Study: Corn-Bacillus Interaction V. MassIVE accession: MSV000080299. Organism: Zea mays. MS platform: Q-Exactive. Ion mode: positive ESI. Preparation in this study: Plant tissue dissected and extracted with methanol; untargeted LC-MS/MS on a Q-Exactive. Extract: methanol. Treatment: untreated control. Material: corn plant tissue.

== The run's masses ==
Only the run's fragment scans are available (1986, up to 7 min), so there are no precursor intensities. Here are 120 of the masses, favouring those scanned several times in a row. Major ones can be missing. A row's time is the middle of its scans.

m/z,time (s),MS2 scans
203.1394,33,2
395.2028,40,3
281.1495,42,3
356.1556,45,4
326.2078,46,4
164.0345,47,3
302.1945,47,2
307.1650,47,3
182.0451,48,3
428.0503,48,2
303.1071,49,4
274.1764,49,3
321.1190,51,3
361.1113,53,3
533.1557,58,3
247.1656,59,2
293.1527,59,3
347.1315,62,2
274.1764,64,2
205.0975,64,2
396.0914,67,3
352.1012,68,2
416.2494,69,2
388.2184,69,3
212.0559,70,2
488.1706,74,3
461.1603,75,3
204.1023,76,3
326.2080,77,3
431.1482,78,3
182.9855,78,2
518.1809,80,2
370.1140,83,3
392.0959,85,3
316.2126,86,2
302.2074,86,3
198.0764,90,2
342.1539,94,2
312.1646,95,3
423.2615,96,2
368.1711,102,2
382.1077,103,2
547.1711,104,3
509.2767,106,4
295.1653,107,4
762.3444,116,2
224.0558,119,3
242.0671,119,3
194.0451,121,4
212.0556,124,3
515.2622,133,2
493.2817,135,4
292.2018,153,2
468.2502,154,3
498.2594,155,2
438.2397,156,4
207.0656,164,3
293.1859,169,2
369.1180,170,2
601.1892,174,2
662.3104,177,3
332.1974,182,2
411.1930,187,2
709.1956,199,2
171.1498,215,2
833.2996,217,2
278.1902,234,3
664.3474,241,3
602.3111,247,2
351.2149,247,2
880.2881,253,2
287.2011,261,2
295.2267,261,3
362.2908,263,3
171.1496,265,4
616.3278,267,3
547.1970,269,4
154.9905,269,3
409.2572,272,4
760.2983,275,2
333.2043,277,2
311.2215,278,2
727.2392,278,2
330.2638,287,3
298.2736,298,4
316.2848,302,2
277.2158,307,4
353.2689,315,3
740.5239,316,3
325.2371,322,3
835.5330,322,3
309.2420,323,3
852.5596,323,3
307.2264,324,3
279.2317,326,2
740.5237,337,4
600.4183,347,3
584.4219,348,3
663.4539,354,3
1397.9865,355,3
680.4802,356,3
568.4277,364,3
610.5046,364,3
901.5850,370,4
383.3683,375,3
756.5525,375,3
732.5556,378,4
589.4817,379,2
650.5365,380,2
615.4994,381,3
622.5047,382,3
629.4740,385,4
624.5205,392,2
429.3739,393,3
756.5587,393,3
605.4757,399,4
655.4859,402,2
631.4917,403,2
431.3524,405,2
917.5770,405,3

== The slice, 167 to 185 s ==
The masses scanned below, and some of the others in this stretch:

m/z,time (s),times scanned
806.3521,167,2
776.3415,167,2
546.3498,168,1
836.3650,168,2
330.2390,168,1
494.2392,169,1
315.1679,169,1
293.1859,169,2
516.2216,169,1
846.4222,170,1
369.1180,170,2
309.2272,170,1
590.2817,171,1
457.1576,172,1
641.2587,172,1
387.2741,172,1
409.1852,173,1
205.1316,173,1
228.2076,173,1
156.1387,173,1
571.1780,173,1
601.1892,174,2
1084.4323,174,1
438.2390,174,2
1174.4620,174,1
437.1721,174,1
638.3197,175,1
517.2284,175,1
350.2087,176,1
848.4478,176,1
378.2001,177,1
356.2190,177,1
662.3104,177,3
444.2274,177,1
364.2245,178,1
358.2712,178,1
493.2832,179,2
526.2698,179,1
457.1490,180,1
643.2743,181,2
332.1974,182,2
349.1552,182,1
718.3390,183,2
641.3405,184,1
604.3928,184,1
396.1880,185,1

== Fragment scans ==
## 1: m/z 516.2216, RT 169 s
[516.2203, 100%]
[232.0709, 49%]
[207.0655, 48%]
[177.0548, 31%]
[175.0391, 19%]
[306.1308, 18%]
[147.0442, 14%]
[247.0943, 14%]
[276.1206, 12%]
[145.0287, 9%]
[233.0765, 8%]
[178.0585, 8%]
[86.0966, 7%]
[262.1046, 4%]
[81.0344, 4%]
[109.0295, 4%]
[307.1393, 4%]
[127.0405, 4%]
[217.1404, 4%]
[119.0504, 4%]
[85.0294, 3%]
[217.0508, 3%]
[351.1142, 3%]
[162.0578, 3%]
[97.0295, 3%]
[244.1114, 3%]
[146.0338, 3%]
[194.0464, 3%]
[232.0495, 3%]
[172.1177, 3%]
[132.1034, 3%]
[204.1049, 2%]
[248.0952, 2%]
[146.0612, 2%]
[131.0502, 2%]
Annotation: [M+Na]+ of C25H35NO9; a weak lead is COc1cc(C(NCCO)C(CO)Oc2c(OC)cc(C=CCO)cc2OC)cc(OC)c1OC or something close to it. This scan alone may not settle the call. Estimated probability 0.51.
Peaks: 81.0344 = C5H5O+; 85.0294 = C4H5O2+; 86.0966 = C5H12N+; 97.0295 = C5H5O2+; 131.0502 = C9H7O+; 145.0287 = C9H5O2+; 146.0612 = C9H8NO+; 147.0442 = C9H7O2+; 175.0391 = C10H7O3+; 177.0548 = C10H9O3+; 207.0655 = C11H11O4+; 217.0508 = C12H9O4+; 232.0709 = C11H13NaO4+•; 244.1114 = C18H14N+; 247.0943 = C12H16NaO4+; 262.1046 = C12H17NNaO4+; 276.1206 = C13H19NNaO4+; 306.1308 = C14H21NNaO5+; 307.1393 = C13H23O8+; 516.2203 = C25H35NNaO9+ (precursor)
Possible structures for C25H35NO9 [M+Na]+ (probability): COc1cc(C(NCCO)C(CO)Oc2c(OC)cc(C=CCO)cc2OC)cc(OC)c1OC: 0.35; COc1cc(C(C(CO)Oc2c(OC)cc(C=CCO)cc2OC)N(C)CCO)cc(OC)c1O (in silico): 0.04; other: 0.61

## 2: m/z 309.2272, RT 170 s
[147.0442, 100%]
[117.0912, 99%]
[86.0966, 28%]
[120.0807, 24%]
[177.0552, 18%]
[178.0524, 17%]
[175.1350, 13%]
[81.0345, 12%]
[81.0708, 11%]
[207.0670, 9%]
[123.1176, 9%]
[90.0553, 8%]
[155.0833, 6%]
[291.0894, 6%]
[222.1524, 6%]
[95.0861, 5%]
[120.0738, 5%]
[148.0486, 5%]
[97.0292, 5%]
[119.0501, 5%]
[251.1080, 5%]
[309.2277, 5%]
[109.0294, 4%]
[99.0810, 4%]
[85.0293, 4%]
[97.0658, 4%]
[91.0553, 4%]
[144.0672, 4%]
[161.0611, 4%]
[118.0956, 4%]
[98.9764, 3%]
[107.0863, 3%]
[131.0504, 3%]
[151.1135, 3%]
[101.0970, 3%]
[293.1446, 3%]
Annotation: By mass alone: 123.1176 C9H15+, 120.0807 C8H10N+, 117.0912 C6H13O2+, 95.0861 C7H11+, 90.0553 C3H8NO2+, 86.0966 C5H12N+, 81.0708 C6H9+, 81.0345 C5H5O+.

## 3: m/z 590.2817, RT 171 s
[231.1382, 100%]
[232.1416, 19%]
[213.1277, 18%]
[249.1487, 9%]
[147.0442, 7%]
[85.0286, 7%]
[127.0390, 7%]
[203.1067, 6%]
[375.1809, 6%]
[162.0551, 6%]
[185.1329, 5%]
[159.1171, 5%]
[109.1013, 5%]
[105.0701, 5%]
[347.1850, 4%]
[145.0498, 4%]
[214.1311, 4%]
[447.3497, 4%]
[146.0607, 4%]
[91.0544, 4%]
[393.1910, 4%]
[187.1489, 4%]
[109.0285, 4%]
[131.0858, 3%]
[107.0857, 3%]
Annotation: Ion C27H44NO13+, likely [M+NH4]+ of C27H40O13; structure open. Estimated probability 0.80.
Peaks: 85.0286 = C4H5O2+; 91.0544 = C7H7+; 105.0701 = C8H9+; 109.1013 = C8H13+; 127.0390 = C6H7O3+; 145.0498 = C6H9O4+; 147.0442 = C9H7O2+; 159.1171 = C12H15+; 162.0551 = C9H8NO2+; 185.1329 = C14H17+; 203.1067 = C13H15O2+; 213.1277 = C15H17O+; 231.1382 = C15H19O2+; 249.1487 = C15H21O3+; 347.1850 = C20H27O5+

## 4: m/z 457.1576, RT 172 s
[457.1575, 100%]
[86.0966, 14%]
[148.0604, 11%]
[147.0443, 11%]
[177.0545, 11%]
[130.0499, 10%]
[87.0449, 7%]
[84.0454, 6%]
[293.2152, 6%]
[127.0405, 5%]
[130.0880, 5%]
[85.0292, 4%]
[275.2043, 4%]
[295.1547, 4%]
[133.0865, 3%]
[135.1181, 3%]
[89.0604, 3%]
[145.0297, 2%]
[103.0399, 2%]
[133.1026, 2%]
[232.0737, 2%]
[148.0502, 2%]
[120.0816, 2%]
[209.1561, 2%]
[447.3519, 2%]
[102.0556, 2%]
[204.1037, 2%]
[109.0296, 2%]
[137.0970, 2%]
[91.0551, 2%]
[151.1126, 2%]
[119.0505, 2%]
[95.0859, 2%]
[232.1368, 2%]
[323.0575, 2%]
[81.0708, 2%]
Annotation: Ion C21H26N2NaO8+, likely [M+Na]+ of C21H26N2O8; structure open. This ion alone may not settle the call. Estimated probability 0.75.
Peaks: 81.0708 = C6H9+; 84.0454 = C4H6NO+; 85.0292 = C4H5O2+; 86.0966 = C5H12N+; 87.0449 = C4H7O2+; 89.0604 = C4H9O2+; 91.0551 = C7H7+; 95.0859 = C7H11+; 102.0556 = C4H8NO2+; 103.0399 = C4H7O3+; 120.0816 = C8H10N+; 130.0499 = C5H8NO3+; 133.0865 = C6H13O3+; 137.0970 = C9H13O+; 147.0443 = C9H7O2+; 148.0604 = C5H10NO4+; 151.1126 = C10H15O+; 177.0545 = C10H9O3+; 232.0737 = C14H11NNaO+; 295.1547 = C16H23O5+ (loss of C5H3N2NaO3); 457.1575 = C21H26N2NaO8+ (precursor)

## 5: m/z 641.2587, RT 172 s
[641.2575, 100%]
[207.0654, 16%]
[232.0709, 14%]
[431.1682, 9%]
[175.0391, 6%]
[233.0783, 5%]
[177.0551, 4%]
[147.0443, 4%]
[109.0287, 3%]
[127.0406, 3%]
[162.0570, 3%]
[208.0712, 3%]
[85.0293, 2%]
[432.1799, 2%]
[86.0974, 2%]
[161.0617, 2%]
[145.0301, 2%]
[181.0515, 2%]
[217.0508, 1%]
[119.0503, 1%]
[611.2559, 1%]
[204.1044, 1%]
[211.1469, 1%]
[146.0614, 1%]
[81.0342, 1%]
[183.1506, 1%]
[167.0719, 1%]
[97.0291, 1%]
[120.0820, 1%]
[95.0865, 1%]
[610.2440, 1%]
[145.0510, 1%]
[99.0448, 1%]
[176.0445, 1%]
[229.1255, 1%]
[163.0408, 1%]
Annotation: By mass alone: 109.0287 C6H5O2+, 97.0291 C5H5O2+, 95.0865 C7H11+, 85.0293 C4H5O2+, 81.0342 C5H5O+.

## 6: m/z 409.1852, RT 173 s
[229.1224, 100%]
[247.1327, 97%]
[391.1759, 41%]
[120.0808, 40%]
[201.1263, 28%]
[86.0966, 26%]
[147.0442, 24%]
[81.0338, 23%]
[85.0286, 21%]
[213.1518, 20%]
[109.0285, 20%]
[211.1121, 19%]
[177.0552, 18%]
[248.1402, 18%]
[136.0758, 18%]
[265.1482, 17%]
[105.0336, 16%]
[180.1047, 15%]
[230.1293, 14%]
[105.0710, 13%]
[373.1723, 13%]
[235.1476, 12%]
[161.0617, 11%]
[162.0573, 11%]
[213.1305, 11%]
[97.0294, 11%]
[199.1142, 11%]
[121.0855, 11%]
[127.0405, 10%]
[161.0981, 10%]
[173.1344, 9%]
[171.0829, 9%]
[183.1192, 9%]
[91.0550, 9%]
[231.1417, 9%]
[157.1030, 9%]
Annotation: Precursor loses H2O to 391.1759, C6H10O5 to 247.1327, C6H12O6 to 229.1224. By mass alone: 136.0758 C8H10NO+, 120.0808 C8H10N+, 109.0285 C6H5O2+, 97.0294 C5H5O2+, 91.0550 C7H7+, 86.0966 C5H12N+, 85.0286 C4H5O2+, 81.0338 C5H5O+.

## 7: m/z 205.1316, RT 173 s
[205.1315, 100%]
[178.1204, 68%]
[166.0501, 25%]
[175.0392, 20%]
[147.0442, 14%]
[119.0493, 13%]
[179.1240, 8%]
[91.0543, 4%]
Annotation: Tentative composition C10H18N2NaO+.

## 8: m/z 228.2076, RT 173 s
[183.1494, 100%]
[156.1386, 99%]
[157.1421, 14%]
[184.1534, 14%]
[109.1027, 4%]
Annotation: Tentative composition C12H26N3O+. This scan alone may not settle the call. Estimated probability 0.84.
Peaks: 156.1386 = C9H18NO+ (loss of C3H8N2); 183.1494 = C10H19N2O+ (loss of C2H7N)

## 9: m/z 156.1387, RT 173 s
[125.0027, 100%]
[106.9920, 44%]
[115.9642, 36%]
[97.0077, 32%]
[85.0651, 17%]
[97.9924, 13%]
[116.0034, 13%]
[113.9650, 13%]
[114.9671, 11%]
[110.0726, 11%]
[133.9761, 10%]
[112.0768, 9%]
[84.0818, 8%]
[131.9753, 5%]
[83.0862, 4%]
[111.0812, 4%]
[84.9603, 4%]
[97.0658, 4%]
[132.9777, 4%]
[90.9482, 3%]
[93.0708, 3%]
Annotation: The ion is C9H18NO+. Possibly formed in the source. Much of the strong signal is not assigned to this ion.

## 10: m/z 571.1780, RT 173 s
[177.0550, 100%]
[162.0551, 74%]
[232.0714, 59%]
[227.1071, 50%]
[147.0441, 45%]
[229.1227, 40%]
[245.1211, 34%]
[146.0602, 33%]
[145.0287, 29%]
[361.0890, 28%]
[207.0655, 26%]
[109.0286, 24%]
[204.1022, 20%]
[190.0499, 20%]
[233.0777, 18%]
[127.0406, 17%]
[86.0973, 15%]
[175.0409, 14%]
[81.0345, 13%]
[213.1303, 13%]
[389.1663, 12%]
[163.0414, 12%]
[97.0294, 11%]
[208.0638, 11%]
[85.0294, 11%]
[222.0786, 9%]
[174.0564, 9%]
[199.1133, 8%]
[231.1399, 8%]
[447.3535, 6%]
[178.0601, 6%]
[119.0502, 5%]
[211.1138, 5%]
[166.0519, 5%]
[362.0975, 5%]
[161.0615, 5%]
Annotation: By mass alone: 109.0286 C6H5O2+, 97.0294 C5H5O2+, 86.0973 C5H12N+, 85.0294 C4H5O2+, 81.0345 C5H5O+.

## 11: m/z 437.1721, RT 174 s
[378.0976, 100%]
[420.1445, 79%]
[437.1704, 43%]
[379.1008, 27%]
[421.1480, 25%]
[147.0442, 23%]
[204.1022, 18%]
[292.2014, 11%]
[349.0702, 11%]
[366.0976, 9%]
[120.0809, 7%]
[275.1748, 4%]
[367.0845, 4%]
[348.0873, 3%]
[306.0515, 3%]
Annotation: Precursor loses NH3 to 420.1445, C3H9N to 378.0976. Tentative formulas, best first: C24H25N2O6+ 0.60; C19H30N2NaO6S+ 0.23; C22H27ClN4NaO2+ 0.13. Under C24H25N2O6+: peaks explained: 420.1445 C24H22NO6+, 378.0976 C21H16NO6+, 366.0976 C20H16NO6+, 349.0702 C20H13O6+, 204.1022 C12H14NO2+, 147.0442 C9H7O2+, 120.0809 C8H10N+.

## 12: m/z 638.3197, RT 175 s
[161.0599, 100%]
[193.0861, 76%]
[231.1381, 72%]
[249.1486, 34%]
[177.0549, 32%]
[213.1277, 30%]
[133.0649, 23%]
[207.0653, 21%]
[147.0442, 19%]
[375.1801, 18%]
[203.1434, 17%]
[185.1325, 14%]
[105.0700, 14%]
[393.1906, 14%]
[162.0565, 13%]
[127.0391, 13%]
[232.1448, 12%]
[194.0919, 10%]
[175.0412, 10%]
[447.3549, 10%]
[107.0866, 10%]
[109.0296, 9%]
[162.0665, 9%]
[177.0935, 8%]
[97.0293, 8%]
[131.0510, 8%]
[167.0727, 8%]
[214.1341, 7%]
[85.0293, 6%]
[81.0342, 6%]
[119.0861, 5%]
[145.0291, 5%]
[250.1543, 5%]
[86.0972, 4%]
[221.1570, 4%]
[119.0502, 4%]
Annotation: By mass alone: 119.0861 C9H11+, 105.0700 C8H9+, 97.0293 C5H5O2+, 85.0293 C4H5O2+, 81.0342 C5H5O+.

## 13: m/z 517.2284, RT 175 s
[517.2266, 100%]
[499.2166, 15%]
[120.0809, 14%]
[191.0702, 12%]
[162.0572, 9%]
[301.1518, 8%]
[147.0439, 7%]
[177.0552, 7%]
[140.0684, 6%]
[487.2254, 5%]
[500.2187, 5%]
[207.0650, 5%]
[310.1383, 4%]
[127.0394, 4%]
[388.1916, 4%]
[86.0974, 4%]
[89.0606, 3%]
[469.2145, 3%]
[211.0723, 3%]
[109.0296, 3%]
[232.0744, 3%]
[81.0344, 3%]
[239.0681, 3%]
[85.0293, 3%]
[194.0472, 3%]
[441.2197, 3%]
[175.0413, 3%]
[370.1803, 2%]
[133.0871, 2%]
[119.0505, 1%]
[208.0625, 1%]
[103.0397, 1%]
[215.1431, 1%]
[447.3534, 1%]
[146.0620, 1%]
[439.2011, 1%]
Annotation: Precursor loses H2O to 499.2166. By mass alone: 127.0394 C6H7O3+, 120.0809 C8H10N+, 103.0397 C4H7O3+, 89.0606 C4H9O2+, 86.0974 C5H12N+, 85.0293 C4H5O2+, 81.0344 C5H5O+.

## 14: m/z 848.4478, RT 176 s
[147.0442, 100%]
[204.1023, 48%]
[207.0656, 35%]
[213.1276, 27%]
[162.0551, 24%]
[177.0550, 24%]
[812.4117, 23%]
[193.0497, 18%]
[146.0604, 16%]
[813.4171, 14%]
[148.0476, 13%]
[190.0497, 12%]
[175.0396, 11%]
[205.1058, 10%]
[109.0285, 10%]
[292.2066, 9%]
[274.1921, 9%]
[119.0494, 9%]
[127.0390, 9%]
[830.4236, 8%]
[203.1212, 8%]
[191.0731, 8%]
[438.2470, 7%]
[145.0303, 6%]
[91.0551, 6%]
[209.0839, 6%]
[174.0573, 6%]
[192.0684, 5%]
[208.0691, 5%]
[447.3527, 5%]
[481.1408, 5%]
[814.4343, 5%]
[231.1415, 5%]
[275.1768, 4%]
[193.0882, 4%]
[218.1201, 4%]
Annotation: By mass alone: 109.0285 C6H5O2+, 91.0551 C7H7+.

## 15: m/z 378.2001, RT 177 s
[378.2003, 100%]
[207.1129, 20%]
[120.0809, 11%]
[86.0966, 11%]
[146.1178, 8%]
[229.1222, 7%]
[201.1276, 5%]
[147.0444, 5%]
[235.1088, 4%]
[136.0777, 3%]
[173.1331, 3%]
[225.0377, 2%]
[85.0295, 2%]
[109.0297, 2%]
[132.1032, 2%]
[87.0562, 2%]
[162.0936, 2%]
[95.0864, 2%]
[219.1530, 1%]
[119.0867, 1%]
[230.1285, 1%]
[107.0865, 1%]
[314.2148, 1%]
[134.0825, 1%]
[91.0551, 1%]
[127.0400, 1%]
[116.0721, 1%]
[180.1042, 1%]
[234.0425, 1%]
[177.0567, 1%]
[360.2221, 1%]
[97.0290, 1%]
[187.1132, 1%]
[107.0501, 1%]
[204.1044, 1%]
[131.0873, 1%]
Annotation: By mass alone: 173.1331 C13H17+, 146.1178 C7H16NO2+, 120.0809 C8H10N+, 107.0865 C8H11+, 95.0864 C7H11+, 91.0551 C7H7+, 87.0562 C3H7N2O+, 86.0966 C5H12N+.

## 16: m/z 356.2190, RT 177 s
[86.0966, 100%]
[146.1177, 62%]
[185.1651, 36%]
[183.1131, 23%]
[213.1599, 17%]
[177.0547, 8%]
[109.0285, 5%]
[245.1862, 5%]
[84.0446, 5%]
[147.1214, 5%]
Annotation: Tentative composition C17H30N3O5+. Estimated probability 0.61.
Peaks: 84.0446 = C4H6NO+; 86.0966 = C5H12N+; 109.0285 = C6H5O2+; 146.1177 = C7H16NO2+; 177.0547 = C10H9O3+; 183.1131 = C9H15N2O2+ (loss of C8H15NO3); 185.1651 = C10H21N2O+ (loss of C7H9NO4); 213.1599 = C11H21N2O2+ (loss of C6H9NO3); 245.1862 = C12H25N2O3+ (loss of C5H5NO2)
Possible structures for C17H29N3O5 [M+H]+ (probability): CCC(C)C(NC(=O)C(NC(=O)C1CCC(=O)N1)C(C)C)C(=O)OC (in silico): 0.06; COC(=O)C(CC(C)C)NC(=O)C(NC(=O)C1CCC(=O)N1)C(C)C (in silico): 0.04; other: 0.90

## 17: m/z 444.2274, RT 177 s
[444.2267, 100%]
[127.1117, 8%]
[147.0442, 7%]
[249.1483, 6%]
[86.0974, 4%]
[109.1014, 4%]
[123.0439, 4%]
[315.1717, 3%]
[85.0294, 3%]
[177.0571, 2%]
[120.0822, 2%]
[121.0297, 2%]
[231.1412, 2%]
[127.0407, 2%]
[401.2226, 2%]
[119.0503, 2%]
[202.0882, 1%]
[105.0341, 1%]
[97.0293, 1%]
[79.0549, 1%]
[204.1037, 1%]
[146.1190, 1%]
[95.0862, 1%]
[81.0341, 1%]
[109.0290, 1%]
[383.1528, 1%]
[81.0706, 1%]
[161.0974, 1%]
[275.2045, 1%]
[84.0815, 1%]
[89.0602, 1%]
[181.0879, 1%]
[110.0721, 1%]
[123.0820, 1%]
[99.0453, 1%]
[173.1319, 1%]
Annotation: Ion C25H31N3NaO3+, likely [M+Na]+ of C25H31N3O3; structure open. This ion alone may not settle the call. Estimated probability 0.87.
Peaks: 79.0549 = C6H7+; 81.0341 = C5H5O+; 81.0706 = C6H9+; 84.0815 = C5H10N+; 85.0294 = C4H5O2+; 86.0974 = C5H12N+; 95.0862 = C7H11+; 97.0293 = C5H5O2+; 105.0341 = C7H5O+; 109.0290 = C6H5O2+; 109.1014 = C8H13+; 110.0721 = C5H8N3+; 123.0439 = C7H7O2+; 127.1117 = C8H15O+; 147.0442 = C9H7O2+; 173.1319 = C13H17+; 177.0571 = C13H7N+•; 249.1483 = C15H21O3+ (loss of C10H10N3Na); 444.2267 = C25H31N3NaO3+ (precursor)

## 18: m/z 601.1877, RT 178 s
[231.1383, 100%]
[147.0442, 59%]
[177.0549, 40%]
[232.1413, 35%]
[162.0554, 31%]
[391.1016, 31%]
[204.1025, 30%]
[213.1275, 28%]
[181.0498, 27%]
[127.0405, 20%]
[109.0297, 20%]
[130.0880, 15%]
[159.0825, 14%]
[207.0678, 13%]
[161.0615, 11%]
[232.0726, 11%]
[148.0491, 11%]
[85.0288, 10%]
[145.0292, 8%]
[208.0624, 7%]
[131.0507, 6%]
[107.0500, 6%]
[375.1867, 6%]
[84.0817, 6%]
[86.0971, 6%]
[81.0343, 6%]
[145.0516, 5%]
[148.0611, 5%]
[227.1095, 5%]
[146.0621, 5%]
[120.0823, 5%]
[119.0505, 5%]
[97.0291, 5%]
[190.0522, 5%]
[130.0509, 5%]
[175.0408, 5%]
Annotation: Tentative composition C28H34NaO13+. This scan alone may not settle the call. Estimated probability 0.76.
Peaks: 81.0343 = C5H5O+; 85.0288 = C4H5O2+; 97.0291 = C5H5O2+; 107.0500 = C7H7O+; 145.0292 = C9H5O2+; 147.0442 = C9H7O2+; 177.0549 = C10H9O3+; 181.0498 = C9H9O4+; 213.1275 = C15H17O+; 231.1383 = C15H19O2+; 232.0726 = C13H12O4+•

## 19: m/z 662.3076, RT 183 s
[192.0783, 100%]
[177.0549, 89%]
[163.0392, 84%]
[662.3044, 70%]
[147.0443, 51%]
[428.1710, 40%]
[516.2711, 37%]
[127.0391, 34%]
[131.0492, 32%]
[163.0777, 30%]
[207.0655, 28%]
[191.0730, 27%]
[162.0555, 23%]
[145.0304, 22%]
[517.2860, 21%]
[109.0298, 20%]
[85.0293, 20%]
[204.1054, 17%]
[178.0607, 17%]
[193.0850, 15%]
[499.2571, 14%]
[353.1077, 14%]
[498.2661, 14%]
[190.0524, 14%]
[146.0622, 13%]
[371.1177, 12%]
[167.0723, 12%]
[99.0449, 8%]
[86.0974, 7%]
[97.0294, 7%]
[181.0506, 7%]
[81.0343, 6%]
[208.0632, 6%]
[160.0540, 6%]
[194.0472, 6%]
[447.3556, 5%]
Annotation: By mass alone: 99.0449 C5H7O2+, 97.0294 C5H5O2+, 86.0974 C5H12N+, 85.0293 C4H5O2+, 81.0343 C5H5O+.

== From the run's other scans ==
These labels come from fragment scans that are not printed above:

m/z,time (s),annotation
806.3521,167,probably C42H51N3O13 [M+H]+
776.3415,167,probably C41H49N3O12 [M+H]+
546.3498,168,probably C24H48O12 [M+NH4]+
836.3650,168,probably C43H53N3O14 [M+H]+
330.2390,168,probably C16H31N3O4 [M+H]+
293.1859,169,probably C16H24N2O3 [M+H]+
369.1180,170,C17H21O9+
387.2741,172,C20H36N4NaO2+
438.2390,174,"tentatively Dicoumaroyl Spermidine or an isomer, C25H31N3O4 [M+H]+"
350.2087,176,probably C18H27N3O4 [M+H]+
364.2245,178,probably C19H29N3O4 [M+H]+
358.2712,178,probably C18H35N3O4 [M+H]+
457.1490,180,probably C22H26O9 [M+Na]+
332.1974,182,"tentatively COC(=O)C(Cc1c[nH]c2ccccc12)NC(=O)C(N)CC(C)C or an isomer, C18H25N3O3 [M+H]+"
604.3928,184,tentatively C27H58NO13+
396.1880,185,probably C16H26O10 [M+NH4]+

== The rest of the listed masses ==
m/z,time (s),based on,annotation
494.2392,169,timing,probably [M+H]+ of the molecule that gives 516.2216 (C25H35NO9)
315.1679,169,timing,probably [M+Na]+ of the molecule that gives 293.1859 (C16H24N2O3)
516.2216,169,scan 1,"tentatively COc1cc(C(NCCO)C(CO)Oc2c(OC)cc(C=CCO)cc2OC)cc(OC)c1OC or an isomer, C25H35NO9 [M+Na]+"
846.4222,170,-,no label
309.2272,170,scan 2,no label
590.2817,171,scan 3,probably C27H40O13 [M+NH4]+
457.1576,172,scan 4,probably C21H26N2O8 [M+Na]+
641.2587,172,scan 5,no label
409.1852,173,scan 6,no label
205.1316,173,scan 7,tentatively C10H18N2NaO+
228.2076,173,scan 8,tentatively C12H26N3O+
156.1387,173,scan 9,probably C9H18NO+ (the spectrum may be mixed)
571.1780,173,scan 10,no label
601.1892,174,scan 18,tentatively C28H34NaO13+
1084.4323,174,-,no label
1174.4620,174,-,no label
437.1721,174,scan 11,no label
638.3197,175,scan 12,no label
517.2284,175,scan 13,no label
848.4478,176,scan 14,no label
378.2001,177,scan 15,no label
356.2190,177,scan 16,tentatively C17H30N3O5+
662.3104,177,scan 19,no label
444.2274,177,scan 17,probably C25H31N3O3 [M+Na]+
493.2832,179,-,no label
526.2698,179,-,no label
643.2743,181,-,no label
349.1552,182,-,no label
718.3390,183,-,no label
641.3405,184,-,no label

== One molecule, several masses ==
- At 169 s, 2 masses probably come from one molecule, C16H24N2O3: 293.1859 [M+H]+ and 315.1679 [M+Na]+.
- At 169 s, 2 masses probably come from one molecule, tentatively COc1cc(C(NCCO)C(CO)Oc2c(OC)cc(C=CCO)cc2OC)cc(OC)c1OC or an isomer (C25H35NO9): 516.2216 [M+Na]+ and 494.2392 [M+H]+.